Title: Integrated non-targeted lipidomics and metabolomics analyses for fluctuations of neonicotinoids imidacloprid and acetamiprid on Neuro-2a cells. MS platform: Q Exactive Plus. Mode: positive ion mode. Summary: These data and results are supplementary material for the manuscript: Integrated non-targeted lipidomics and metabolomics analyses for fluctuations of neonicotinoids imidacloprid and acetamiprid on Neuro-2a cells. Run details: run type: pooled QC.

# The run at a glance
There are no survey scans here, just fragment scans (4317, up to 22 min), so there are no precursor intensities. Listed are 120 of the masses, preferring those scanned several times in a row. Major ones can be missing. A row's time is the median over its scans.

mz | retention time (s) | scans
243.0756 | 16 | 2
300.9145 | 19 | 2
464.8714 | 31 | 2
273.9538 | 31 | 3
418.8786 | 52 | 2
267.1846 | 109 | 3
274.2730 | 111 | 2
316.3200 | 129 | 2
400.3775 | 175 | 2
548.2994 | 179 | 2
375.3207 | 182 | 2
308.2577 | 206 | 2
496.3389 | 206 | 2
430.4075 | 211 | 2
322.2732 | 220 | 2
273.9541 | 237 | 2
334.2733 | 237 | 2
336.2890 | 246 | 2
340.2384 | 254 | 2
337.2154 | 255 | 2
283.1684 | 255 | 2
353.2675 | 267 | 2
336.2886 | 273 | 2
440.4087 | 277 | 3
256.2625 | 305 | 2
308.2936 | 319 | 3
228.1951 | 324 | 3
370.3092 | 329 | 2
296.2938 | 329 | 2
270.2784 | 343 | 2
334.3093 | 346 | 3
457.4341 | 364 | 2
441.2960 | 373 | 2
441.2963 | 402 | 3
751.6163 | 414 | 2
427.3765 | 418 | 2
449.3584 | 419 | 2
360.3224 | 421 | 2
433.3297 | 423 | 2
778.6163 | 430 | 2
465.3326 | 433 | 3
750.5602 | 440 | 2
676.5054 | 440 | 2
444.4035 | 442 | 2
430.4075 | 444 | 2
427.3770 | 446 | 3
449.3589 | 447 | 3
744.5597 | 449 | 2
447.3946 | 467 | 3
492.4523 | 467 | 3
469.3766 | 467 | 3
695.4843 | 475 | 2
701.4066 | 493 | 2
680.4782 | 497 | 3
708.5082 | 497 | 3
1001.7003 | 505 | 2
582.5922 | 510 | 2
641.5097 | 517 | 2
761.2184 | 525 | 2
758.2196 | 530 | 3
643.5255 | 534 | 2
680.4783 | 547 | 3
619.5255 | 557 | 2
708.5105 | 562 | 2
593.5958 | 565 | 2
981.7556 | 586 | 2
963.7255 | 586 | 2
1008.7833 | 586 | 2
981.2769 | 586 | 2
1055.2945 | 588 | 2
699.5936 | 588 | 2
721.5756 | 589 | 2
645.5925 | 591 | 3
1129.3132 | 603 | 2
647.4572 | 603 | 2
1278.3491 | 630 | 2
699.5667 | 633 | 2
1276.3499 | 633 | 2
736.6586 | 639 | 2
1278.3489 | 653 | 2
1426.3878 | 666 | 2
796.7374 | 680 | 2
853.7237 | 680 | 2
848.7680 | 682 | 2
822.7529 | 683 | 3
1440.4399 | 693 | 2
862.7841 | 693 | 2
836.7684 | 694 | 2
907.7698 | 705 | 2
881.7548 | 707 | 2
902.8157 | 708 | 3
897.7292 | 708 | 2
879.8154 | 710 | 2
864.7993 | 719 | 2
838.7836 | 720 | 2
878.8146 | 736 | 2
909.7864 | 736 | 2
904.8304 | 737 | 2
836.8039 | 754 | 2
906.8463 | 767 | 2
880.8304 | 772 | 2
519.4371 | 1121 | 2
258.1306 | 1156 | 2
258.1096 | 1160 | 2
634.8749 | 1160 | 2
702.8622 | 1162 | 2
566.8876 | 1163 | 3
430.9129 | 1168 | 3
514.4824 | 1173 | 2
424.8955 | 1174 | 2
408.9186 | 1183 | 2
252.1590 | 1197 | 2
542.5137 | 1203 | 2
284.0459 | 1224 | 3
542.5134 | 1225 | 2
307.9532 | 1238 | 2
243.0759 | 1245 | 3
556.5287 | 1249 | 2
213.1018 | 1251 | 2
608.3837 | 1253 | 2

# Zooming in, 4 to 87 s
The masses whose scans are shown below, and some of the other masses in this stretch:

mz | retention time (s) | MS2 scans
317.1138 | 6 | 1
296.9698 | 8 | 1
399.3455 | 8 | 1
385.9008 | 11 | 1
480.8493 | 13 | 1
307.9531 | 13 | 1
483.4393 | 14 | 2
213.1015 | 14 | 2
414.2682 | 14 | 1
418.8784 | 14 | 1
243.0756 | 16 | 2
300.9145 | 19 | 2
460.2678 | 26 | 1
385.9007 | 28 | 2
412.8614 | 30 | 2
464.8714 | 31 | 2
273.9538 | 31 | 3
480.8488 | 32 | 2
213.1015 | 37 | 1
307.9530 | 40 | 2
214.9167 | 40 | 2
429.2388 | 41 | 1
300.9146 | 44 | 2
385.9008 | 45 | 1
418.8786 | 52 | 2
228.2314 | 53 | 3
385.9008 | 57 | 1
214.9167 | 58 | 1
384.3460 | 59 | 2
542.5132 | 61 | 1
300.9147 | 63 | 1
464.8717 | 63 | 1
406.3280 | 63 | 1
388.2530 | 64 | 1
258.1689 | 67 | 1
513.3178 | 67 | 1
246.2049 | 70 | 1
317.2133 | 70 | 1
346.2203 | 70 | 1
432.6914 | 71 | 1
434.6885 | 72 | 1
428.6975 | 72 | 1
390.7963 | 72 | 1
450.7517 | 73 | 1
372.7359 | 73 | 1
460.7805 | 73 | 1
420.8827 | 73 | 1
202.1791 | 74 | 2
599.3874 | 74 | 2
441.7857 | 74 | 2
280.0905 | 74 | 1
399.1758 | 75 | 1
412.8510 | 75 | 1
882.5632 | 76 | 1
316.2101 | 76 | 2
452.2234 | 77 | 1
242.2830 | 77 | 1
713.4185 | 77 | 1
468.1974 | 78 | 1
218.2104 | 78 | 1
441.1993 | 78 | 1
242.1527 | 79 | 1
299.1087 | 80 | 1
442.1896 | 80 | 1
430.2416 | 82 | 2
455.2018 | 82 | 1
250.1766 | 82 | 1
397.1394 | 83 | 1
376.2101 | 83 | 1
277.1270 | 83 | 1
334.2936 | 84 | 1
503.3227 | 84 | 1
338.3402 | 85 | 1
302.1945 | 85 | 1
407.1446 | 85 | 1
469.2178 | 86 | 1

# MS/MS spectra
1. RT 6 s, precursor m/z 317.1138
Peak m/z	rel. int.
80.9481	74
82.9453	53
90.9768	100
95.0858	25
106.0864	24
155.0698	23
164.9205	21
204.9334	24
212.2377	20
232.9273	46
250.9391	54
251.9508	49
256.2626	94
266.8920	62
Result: Fragments with one fitting formula: 155.0698 C8H11O3+, 106.0864 C4H12NO2+, 95.0858 C7H11+. No formula scored well. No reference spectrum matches.

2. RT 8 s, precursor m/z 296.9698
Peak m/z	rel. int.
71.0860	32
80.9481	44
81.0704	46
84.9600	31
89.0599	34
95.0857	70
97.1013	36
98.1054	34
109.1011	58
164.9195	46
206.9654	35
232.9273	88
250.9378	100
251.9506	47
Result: Fragments with one fitting formula: 95.0857 C7H11+, 89.0599 C4H9O2+, 81.0704 C6H9+, 71.0860 C5H11+. Often a marker: 89.0599 (polyethylene glycol unit); isomers are possible. No formula scored well. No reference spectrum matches.

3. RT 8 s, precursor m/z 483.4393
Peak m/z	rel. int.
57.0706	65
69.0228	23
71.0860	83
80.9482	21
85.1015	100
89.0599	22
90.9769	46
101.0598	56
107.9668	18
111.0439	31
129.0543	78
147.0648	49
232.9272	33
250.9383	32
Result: Ion C30H59O4+, likely [M+H]+ of C30H58O4; structure open. Confidence 0.89. Class: Fatty Acyls.
Peak assignments:
  147.0648 C6H11O4+
  129.0543 C6H9O3+
  111.0439 C6H7O2+
  101.0598 C5H9O2+
  85.1015 C6H13+
  71.0860 C5H11+
  57.0706 C4H9+
Possible structures for C30H58O4 [M+H]+ (probability):
  bis(10-methylundecyl) hexanedioate, CC(C)CCCCCCCCCOC(=O)CCCCC(=O)OCCCCCCCCCC(C)C (0.08)
  didodecyl hexanedioate, CCCCCCCCCCCCOC(=O)CCCCC(=O)OCCCCCCCCCCCC (0.04)
  something else (0.88)

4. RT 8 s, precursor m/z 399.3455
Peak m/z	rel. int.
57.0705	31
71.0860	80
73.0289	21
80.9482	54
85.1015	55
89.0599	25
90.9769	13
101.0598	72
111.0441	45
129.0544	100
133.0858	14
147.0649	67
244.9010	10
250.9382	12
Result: Ion C24H47O4+, likely [M+H]+ of C24H46O4; structure open. Confidence 0.96. Class: Fatty Acyls.
Peak assignments:
  147.0649 C6H11O4+
  129.0544 C6H9O3+
  111.0441 C6H7O2+
  101.0598 C5H9O2+
  85.1015 C6H13+
  73.0289 C3H5O2+
  71.0860 C5H11+
  57.0705 C4H9+
Possible structures for C24H46O4 [M+H]+ (probability):
  bis(7-methyloctyl) hexanedioate, CC(C)CCCCCCOC(=O)CCCCC(=O)OCCCCCCC(C)C (0.17)
  6-(16-methylheptadecoxy)-6-oxohexanoic acid, CC(C)CCCCCCCCCCCCCCCOC(=O)CCCCC(=O)O (0.05)
  dinonyl hexanedioate, CCCCCCCCCOC(=O)CCCCC(=O)OCCCCCCCCC (0.03)
  6-octadecoxy-6-oxohexanoic acid, CCCCCCCCCCCCCCCCCCOC(=O)CCCCC(=O)O (0.03)
  something else (0.72)

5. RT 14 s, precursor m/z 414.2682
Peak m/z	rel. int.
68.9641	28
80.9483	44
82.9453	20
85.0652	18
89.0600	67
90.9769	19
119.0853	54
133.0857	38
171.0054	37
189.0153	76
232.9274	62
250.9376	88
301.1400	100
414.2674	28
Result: Best ion formula, uncertain: C18H40NO9+. Another ion of the same compound would help confirm this. Some main peaks are unassigned, so the spectrum may be mixed.

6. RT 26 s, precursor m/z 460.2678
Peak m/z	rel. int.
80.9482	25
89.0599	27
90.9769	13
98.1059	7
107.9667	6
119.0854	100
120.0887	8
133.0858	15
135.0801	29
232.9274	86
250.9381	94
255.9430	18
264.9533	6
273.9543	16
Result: Fragments with one fitting formula: 135.0801 C9H11O+, 133.0858 C6H13O3+, 119.0854 C9H11+, 89.0599 C4H9O2+. Often a marker: 133.0858 (polyethylene glycol unit), 89.0599 (polyethylene glycol unit); isomers are possible. No formula scored well. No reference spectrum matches.

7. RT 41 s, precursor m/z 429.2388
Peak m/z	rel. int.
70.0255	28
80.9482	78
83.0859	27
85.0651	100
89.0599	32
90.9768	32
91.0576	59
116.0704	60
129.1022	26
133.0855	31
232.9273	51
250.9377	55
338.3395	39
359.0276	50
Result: Fragments with one fitting formula: 133.0855 C6H13O3+, 129.1022 C6H13N2O+, 116.0704 C5H10NO2+, 89.0599 C4H9O2+, 85.0651 C5H9O+, 83.0859 C6H11+. Often a marker: 133.0855 (polyethylene glycol unit), 89.0599 (polyethylene glycol unit); isomers are possible. No formula scored well. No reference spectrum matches.

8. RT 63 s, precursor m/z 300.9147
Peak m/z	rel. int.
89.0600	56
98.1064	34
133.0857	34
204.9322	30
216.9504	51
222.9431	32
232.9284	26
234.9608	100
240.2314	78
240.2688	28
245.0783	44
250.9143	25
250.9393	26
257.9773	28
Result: Likely inorganic or metal-containing ion. Confidence 0.80.

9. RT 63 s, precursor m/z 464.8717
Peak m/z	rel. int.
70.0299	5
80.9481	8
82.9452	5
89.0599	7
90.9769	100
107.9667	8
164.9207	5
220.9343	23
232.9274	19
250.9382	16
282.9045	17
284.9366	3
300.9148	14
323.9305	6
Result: Likely inorganic or metal-containing ion. Confidence 0.80.

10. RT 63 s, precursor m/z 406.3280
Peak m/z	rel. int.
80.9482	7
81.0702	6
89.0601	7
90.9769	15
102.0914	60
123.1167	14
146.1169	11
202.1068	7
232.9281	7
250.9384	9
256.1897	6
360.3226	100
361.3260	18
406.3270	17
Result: Ion C23H45NNaO3+, likely [M+Na]+ of C23H45NO3; structure open. Another ion of the same compound would help confirm this. Confidence 0.71.
Peak assignments:
  406.3270 C23H45NNaO3+ precursor
  360.3226 C22H43NNaO+ (loss of CH2O2)
  256.1897 C14H26NO3+
  146.1169 C7H16NO2+
  102.0914 C5H12NO+
  81.0702 C6H9+

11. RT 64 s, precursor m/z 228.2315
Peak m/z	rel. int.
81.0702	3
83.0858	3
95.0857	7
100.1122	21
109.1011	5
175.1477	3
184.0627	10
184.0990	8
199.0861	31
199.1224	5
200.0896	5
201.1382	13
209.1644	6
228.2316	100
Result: Best ion formula, uncertain: C14H30NO+. This spectrum alone may not be enough to confirm it.

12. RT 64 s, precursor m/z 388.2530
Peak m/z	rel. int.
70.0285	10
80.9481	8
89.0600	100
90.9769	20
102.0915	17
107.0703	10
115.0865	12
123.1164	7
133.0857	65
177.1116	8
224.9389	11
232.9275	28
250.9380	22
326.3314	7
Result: Likely Octaethylene glycol, OCCOCCOCCOCCOCCOCCOCCOCCO (C16H34O9, [M+NH4]+). Confidence 0.85.
Peak assignments:
  177.1116 C8H17O4+ from *CCOCCOCCOCCO
  133.0857 C6H13O3+ from *CCOCCOCCO
  107.0703 C4H11O3+ from *OCCOCCO
  89.0600 C4H9O2+ from *CCOCCO
Possible structures for C16H34O9 [M+NH4]+ (probability):
  Octaethylene glycol, OCCOCCOCCOCCOCCOCCOCCOCCO (0.85)
  something else (0.15)

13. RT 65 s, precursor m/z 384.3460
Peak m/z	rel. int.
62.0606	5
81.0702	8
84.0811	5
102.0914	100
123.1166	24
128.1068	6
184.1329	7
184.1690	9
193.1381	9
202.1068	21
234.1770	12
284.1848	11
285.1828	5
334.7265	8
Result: Ion C23H46NO3+, likely [M+H]+ of C23H45NO3; structure open. Confidence 0.77.
Peak assignments:
  184.1690 C11H22NO+
  184.1329 C10H18NO2+
  128.1068 C7H14NO+
  102.0914 C5H12NO+
  84.0811 C5H10N+
  81.0702 C6H9+
  62.0606 C2H8NO+
Possible structures for C23H45NO3 [M+H]+ (probability):
  CCCCCCCCCCCC(=O)OC1CC(C)(C)N(CCO)C(C)(C)C1 (in silico) (0.08)
  CCCCCCCCCCCC(=O)OC1CC(C)(C)N(O)C(CC)(CC)C1 (0.06)
  something else (0.86)

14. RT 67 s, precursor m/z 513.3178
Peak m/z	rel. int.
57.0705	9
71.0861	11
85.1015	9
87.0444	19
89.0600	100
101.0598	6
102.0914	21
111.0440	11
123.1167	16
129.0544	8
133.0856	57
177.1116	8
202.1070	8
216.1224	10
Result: Fragments with one fitting formula: 133.0856 C6H13O3+, 129.0544 C6H9O3+, 111.0440 C6H7O2+, 102.0914 C5H12NO+, 101.0598 C5H9O2+, 89.0600 C4H9O2+, 87.0444 C4H7O2+, 85.1015 C6H13+, 71.0861 C5H11+. Often a marker: 133.0856 (polyethylene glycol unit), 89.0600 (polyethylene glycol unit); isomers are possible. No formula scored well. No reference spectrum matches.

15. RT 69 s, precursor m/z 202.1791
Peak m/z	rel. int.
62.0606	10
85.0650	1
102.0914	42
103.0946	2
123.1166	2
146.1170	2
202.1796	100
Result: Likely 4-Hydroxy-1-(2-hydroxyethyl)-2,2,6,6-tetramethylpiperidine, CC1(C)CC(O)CC(C)(C)N1CCO (C11H23NO2, [M+H]+). Confidence 0.78. Class: Piperidines.
Peak assignments:
  202.1796 C11H24NO2+ precursor
  146.1170 C7H16NO2+ (loss of C4H8)
  102.0914 C5H12NO+
  62.0606 C2H8NO+
Possible structures for C11H23NO2 [M+H]+ (probability):
  4-Hydroxy-1-(2-hydroxyethyl)-2,2,6,6-tetramethylpiperidine, CC1(C)CC(O)CC(C)(C)N1CCO (0.78)
  1-(2-hydroxyethyl)-2,2,5,6-tetramethylpiperidin-4-ol, CC1C(O)CC(C)(C)N(CCO)C1C (0.04)
  1-(2-hydroxyethyl)-2,2,5,5-tetramethylpiperidin-4-ol, CC1(C)CN(CCO)C(C)(C)CC1O (0.04)
  something else (0.14)

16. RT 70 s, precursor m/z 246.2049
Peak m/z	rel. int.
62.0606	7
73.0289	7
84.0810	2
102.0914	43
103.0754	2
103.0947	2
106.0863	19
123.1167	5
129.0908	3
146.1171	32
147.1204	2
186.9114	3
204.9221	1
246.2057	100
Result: Ion C13H28NO3+, likely [M+H]+ of C13H27NO3; structure open. Confidence 0.97.
Peak assignments:
  246.2057 C13H28NO3+ precursor
  146.1171 C7H16NO2+
  129.0908 C7H13O2+
  106.0863 C4H12NO2+
  103.0754 C5H11O2+
  102.0914 C5H12NO+
  73.0289 C3H5O2+
  62.0606 C2H8NO+
Possible structures for C13H27NO3 [M+H]+ (probability):
  CC1(C)CC(O)CC(C)(C)N1CCOCCO (in silico) (0.18)
  CC1(C)CC(OCCO)CC(C)(C)N1CCO (0.05)
  CC(C)(O)CON1C(C)(C)CC(O)CC1(C)C (0.03)
  something else (0.74)

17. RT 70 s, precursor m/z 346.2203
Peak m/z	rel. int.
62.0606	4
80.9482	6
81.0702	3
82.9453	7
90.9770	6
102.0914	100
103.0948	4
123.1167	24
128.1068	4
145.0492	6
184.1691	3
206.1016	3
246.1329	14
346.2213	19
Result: Ion C17H32NO6+, likely [M+H]+ of C17H31NO6; structure open. Confidence 0.97.
Peak assignments:
  346.2213 C17H32NO6+ precursor
  246.1329 C11H20NO5+
  145.0492 C6H9O4+
  102.0914 C5H12NO+
  62.0606 C2H8NO+
Possible structures for C17H31NO6 [M+H]+ (probability):
  CC1(C)CC(OC(=O)CCC(=O)OCCO)CC(C)(C)N1CCO (in silico) (0.16)
  CC1(C)CC(OCCOC(=O)CCC(=O)O)CC(C)(C)N1CCO (in silico) (0.05)
  something else (0.79)

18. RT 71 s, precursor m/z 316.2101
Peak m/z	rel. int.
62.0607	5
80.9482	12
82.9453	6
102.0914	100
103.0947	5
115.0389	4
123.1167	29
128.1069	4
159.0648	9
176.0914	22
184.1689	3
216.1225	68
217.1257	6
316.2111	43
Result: Tentatively COC(=O)CCC(=O)OCCN1C(C)(C)CC(O)CC1(C)C (C16H29NO5, [M+H]+). Confidence 0.61. Class: Fatty Acyls.
Peak assignments:
  316.2111 C16H30NO5+ precursor
  216.1225 C10H18NO4+
  176.0914 C7H14NO4+
  159.0648 C7H11O4+
  128.1069 C7H14NO+
  115.0389 C5H7O3+
  102.0914 C5H12NO+
  62.0607 C2H8NO+
Possible structures for C16H29NO5 [M+H]+ (probability):
  COC(=O)CCC(=O)OCCN1C(C)(C)CC(O)CC1(C)C (0.61)
  C=C(CC(=O)OC)OOCCN1C(C)(C)CC(O)CC1(C)C (0.07)
  COC(=O)CCC(=O)OCCN1C(C)(C)CCC(O)C1(C)C (0.05)
  something else (0.27)

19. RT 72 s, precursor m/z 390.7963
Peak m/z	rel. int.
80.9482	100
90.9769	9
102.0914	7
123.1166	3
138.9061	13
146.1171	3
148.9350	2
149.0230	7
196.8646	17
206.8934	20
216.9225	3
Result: Likely inorganic or metal-containing ion. Confidence 0.80.

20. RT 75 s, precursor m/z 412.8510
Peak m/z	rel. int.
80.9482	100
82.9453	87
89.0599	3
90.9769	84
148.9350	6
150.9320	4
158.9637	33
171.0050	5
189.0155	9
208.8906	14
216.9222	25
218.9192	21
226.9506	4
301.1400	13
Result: Likely inorganic or metal-containing ion. Confidence 0.80.

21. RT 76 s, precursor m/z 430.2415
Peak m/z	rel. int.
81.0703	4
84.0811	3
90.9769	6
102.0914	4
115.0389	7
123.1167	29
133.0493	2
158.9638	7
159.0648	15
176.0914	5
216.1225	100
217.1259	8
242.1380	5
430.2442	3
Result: Likely COC(=O)CCC(=O)OCCN1C(C)(C)CC(OC(=O)CCC(=O)OC)CC1(C)C (C21H35NO8, [M+H]+). Confidence 0.78. Class: Carboxylic acids and derivatives.
Peak assignments:
  430.2442 C21H36NO8+ precursor
  242.1380 C12H20NO4+
  216.1225 C10H18NO4+
  176.0914 C7H14NO4+
  159.0648 C7H11O4+ from *CCOC(=O)CCC(=O)OC
  115.0389 C5H7O3+ from *C(=O)CCC(=O)OC
  102.0914 C5H12NO+
  81.0703 C6H9+
Possible structures for C21H35NO8 [M+H]+ (probability):
  COC(=O)CCC(=O)OCCN1C(C)(C)CC(OC(=O)CCC(=O)OC)CC1(C)C (0.78)
  something else (0.22)

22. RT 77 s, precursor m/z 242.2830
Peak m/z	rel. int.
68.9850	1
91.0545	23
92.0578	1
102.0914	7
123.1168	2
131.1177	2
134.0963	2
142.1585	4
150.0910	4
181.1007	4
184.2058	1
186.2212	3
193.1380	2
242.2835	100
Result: Best ion formula, uncertain: C16H36N+.

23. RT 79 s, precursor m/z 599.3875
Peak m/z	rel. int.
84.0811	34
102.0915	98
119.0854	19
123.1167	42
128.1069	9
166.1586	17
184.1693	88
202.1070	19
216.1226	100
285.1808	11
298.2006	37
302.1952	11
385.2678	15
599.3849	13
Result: Fragments with one fitting formula: 166.1586 C11H20N+, 128.1069 C7H14NO+, 119.0854 C9H11+, 102.0915 C5H12NO+, 84.0811 C5H10N+. Often a marker: 84.0811 (lysine or pipecolate immonium); isomers are possible. Tentative formulas, best first: C31H55N2O9+ 0.38. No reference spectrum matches.

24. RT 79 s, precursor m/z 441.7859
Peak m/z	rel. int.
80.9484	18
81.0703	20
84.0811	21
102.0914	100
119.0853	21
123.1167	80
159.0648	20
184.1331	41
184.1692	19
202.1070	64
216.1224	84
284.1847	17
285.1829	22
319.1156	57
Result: Fragments with one fitting formula: 119.0853 C9H11+, 102.0914 C5H12NO+, 84.0811 C5H10N+, 81.0703 C6H9+. Often a marker: 84.0811 (lysine or pipecolate immonium); isomers are possible. No formula scored well. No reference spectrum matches.

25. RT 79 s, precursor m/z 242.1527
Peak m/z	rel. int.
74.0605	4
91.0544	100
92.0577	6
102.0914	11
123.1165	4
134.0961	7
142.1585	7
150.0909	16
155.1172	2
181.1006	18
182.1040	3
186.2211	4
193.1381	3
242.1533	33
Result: Composition C16H20NO+; not identified further. Confidence 1.00.
Peak assignments:
  242.1533 C16H20NO+ precursor
  181.1006 C14H13+ (loss of C2H7NO)
  150.0909 C9H12NO+ (loss of C7H8)
  134.0961 C9H12N+
  102.0914 C5H12NO+
  91.0544 C7H7+

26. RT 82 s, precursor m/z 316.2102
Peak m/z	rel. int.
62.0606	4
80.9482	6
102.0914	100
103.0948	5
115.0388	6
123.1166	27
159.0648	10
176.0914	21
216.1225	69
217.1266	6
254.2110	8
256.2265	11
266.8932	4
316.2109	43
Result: Tentatively COC(=O)CCC(=O)OCCN1C(C)(C)CC(O)CC1(C)C (C16H29NO5, [M+H]+). Confidence 0.61.
Peak assignments:
  316.2109 C16H30NO5+ precursor
  254.2110 C15H28NO2+ (loss of CH2O3)
  216.1225 C10H18NO4+
  176.0914 C7H14NO4+
  159.0648 C7H11O4+
  115.0388 C5H7O3+
  102.0914 C5H12NO+
Possible structures for C16H29NO5 [M+H]+ (probability):
  COC(=O)CCC(=O)OCCN1C(C)(C)CC(O)CC1(C)C (0.61)
  C=C(CC(=O)OC)OOCCN1C(C)(C)CC(O)CC1(C)C (0.07)
  COC(=O)CCC(=O)OCCN1C(C)(C)CCC(O)C1(C)C (0.05)
  something else (0.27)

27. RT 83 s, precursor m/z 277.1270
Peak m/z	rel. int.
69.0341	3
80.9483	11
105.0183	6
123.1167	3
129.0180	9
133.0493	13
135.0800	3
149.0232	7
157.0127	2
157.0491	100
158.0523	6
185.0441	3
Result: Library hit: Triethyl citrate; C12H20O7; [M+H]+; O=C(CC(O)(CC(=O)OCC)C(=O)OCC)OCC. Belongs to Carboxylic acids and derivatives.
Peak assignments:
  157.0491 C7H9O4+
  133.0493 C5H9O4+
  129.0180 C5H5O4+
  105.0183 C3H5O4+

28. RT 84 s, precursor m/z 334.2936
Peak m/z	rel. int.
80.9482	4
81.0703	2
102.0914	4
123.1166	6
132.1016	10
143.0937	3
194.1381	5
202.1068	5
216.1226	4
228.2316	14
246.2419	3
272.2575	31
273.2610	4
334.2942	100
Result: Best ion formula, uncertain: C18H40NO4+. Confidence 0.66.
Peak assignments:
  334.2942 C18H40NO4+ precursor
  272.2575 C16H34NO2+ (loss of C2H6O2)
  246.2419 C14H32NO2+ (loss of C4H8O2)
  228.2316 C14H30NO+
  194.1381 C8H20NO4+
  132.1016 C6H14NO2+
  102.0914 C5H12NO+
  81.0703 C6H9+

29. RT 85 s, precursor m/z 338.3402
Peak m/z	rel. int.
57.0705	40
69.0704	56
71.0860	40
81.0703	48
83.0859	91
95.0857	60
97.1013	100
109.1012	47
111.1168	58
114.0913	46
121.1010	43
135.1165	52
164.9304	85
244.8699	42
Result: Ion C22H44NO+, likely [M+H]+ of C22H43NO; structure open. Confidence 0.94.
Peak assignments:
  135.1165 C10H15+
  114.0913 C6H12NO+
  111.1168 C8H15+
  109.1012 C8H13+
  97.1013 C7H13+
  95.0857 C7H11+
  83.0859 C6H11+
  81.0703 C6H9+
  71.0860 C5H11+
  69.0704 C5H9+
  57.0705 C4H9+

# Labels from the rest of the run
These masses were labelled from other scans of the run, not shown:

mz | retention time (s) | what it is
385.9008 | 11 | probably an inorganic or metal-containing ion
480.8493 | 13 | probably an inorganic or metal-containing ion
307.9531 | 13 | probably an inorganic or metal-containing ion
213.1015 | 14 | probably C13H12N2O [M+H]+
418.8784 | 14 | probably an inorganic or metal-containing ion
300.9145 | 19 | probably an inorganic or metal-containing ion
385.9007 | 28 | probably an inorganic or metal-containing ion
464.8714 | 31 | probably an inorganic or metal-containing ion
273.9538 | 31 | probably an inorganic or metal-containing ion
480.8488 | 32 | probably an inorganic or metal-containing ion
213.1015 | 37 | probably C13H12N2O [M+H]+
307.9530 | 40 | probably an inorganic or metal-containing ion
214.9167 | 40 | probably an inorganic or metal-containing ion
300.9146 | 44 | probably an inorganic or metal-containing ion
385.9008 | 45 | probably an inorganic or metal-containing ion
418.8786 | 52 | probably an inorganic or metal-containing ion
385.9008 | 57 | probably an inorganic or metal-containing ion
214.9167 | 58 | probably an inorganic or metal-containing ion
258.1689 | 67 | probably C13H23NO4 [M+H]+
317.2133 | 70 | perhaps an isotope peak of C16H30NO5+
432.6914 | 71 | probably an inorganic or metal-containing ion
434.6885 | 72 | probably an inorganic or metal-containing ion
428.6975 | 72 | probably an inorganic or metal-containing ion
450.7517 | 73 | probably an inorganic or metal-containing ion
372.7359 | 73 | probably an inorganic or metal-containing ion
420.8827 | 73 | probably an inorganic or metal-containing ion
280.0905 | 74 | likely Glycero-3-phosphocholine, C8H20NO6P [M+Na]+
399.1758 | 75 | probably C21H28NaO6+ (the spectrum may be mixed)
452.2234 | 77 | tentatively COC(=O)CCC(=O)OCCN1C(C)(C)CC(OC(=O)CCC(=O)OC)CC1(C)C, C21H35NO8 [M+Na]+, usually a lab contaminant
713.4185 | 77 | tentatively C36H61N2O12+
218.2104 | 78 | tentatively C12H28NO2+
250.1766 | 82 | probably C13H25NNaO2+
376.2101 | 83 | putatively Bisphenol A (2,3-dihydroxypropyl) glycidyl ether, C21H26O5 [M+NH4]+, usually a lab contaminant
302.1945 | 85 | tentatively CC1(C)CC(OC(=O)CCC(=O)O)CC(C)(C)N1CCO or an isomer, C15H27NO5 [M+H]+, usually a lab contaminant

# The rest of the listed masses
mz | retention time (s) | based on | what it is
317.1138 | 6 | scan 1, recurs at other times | unknown (perhaps background, or a peak's tail)
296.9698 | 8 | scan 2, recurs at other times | unknown (perhaps background, or a peak's tail)
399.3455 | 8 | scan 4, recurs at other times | probably C24H46O4 [M+H]+ (perhaps background, or a peak's tail)
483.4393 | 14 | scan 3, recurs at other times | probably C30H58O4 [M+H]+ (perhaps background, or a peak's tail)
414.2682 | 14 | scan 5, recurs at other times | tentatively C18H40NO9+ (the spectrum may be mixed) (perhaps background, or a peak's tail)
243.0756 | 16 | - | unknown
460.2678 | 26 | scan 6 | unknown
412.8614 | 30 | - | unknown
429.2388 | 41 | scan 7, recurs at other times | unknown (perhaps background, or a peak's tail)
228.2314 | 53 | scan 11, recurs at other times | tentatively C14H30NO+ (perhaps background, or a peak's tail)
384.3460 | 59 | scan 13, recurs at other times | probably C23H45NO3 [M+H]+ (perhaps background, or a peak's tail)
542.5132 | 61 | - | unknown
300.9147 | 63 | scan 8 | probably an inorganic or metal-containing ion
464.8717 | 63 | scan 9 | probably an inorganic or metal-containing ion
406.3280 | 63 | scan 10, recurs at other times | probably C23H45NO3 [M+Na]+ (perhaps background, or a peak's tail)
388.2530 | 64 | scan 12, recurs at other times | likely Octaethylene glycol, C16H34O9 [M+NH4]+, usually a lab contaminant (perhaps background, or a peak's tail)
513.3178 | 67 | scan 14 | unknown
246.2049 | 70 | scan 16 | probably C13H27NO3 [M+H]+
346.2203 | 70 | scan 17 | probably C17H31NO6 [M+H]+
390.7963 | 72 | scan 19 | probably an inorganic or metal-containing ion
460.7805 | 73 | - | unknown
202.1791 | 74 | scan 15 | likely 4-Hydroxy-1-(2-hydroxyethyl)-2,2,6,6-tetramethylpiperidine, C11H23NO2 [M+H]+, usually a lab contaminant
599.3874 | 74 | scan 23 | unknown
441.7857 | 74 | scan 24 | unknown
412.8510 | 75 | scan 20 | probably an inorganic or metal-containing ion
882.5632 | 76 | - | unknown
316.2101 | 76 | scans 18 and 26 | tentatively COC(=O)CCC(=O)OCCN1C(C)(C)CC(O)CC1(C)C, C16H29NO5 [M+H]+, usually a lab contaminant
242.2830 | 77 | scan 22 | tentatively C16H36N+
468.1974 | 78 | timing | probably [M+K]+ of the molecule that gives 430.2416 (C21H35NO8), usually a lab contaminant
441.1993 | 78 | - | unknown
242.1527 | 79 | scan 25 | C16H20NO+
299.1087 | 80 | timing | probably [M+Na]+ of the molecule that gives 277.1270 (putatively Triethyl citrate), usually a lab contaminant
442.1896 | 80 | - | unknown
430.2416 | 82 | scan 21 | likely COC(=O)CCC(=O)OCCN1C(C)(C)CC(OC(=O)CCC(=O)OC)CC1(C)C, C21H35NO8 [M+H]+, usually a lab contaminant
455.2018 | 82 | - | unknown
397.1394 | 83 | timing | probably [M+K]+ of the molecule that gives 376.2101 (C21H26O5), usually a lab contaminant
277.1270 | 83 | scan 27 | putatively Triethyl citrate, C12H20O7 [M+H]+, usually a lab contaminant
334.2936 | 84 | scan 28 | tentatively C18H40NO4+
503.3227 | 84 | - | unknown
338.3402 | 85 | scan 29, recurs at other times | probably C22H43NO [M+H]+ (perhaps background, or a peak's tail)
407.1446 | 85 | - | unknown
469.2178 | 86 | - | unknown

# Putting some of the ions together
- At 82 s, 2 masses probably come from one molecule, likely COC(=O)CCC(=O)OCCN1C(C)(C)CC(OC(=O)CCC(=O)OC)CC1(C)C (C21H35NO8), usually a lab contaminant: 430.2416 [M+H]+ and 468.1974 [M+K]+.
- At 83 s, 2 masses probably come from one molecule, putatively Bisphenol A (2,3-dihydroxypropyl) glycidyl ether (C21H26O5), usually a lab contaminant: 376.2101 [M+NH4]+ and 397.1394 [M+K]+.
- At 83 s, 2 masses probably come from one molecule, putatively Triethyl citrate (C12H20O7), usually a lab contaminant: 277.1270 [M+H]+ and 299.1087 [M+Na]+.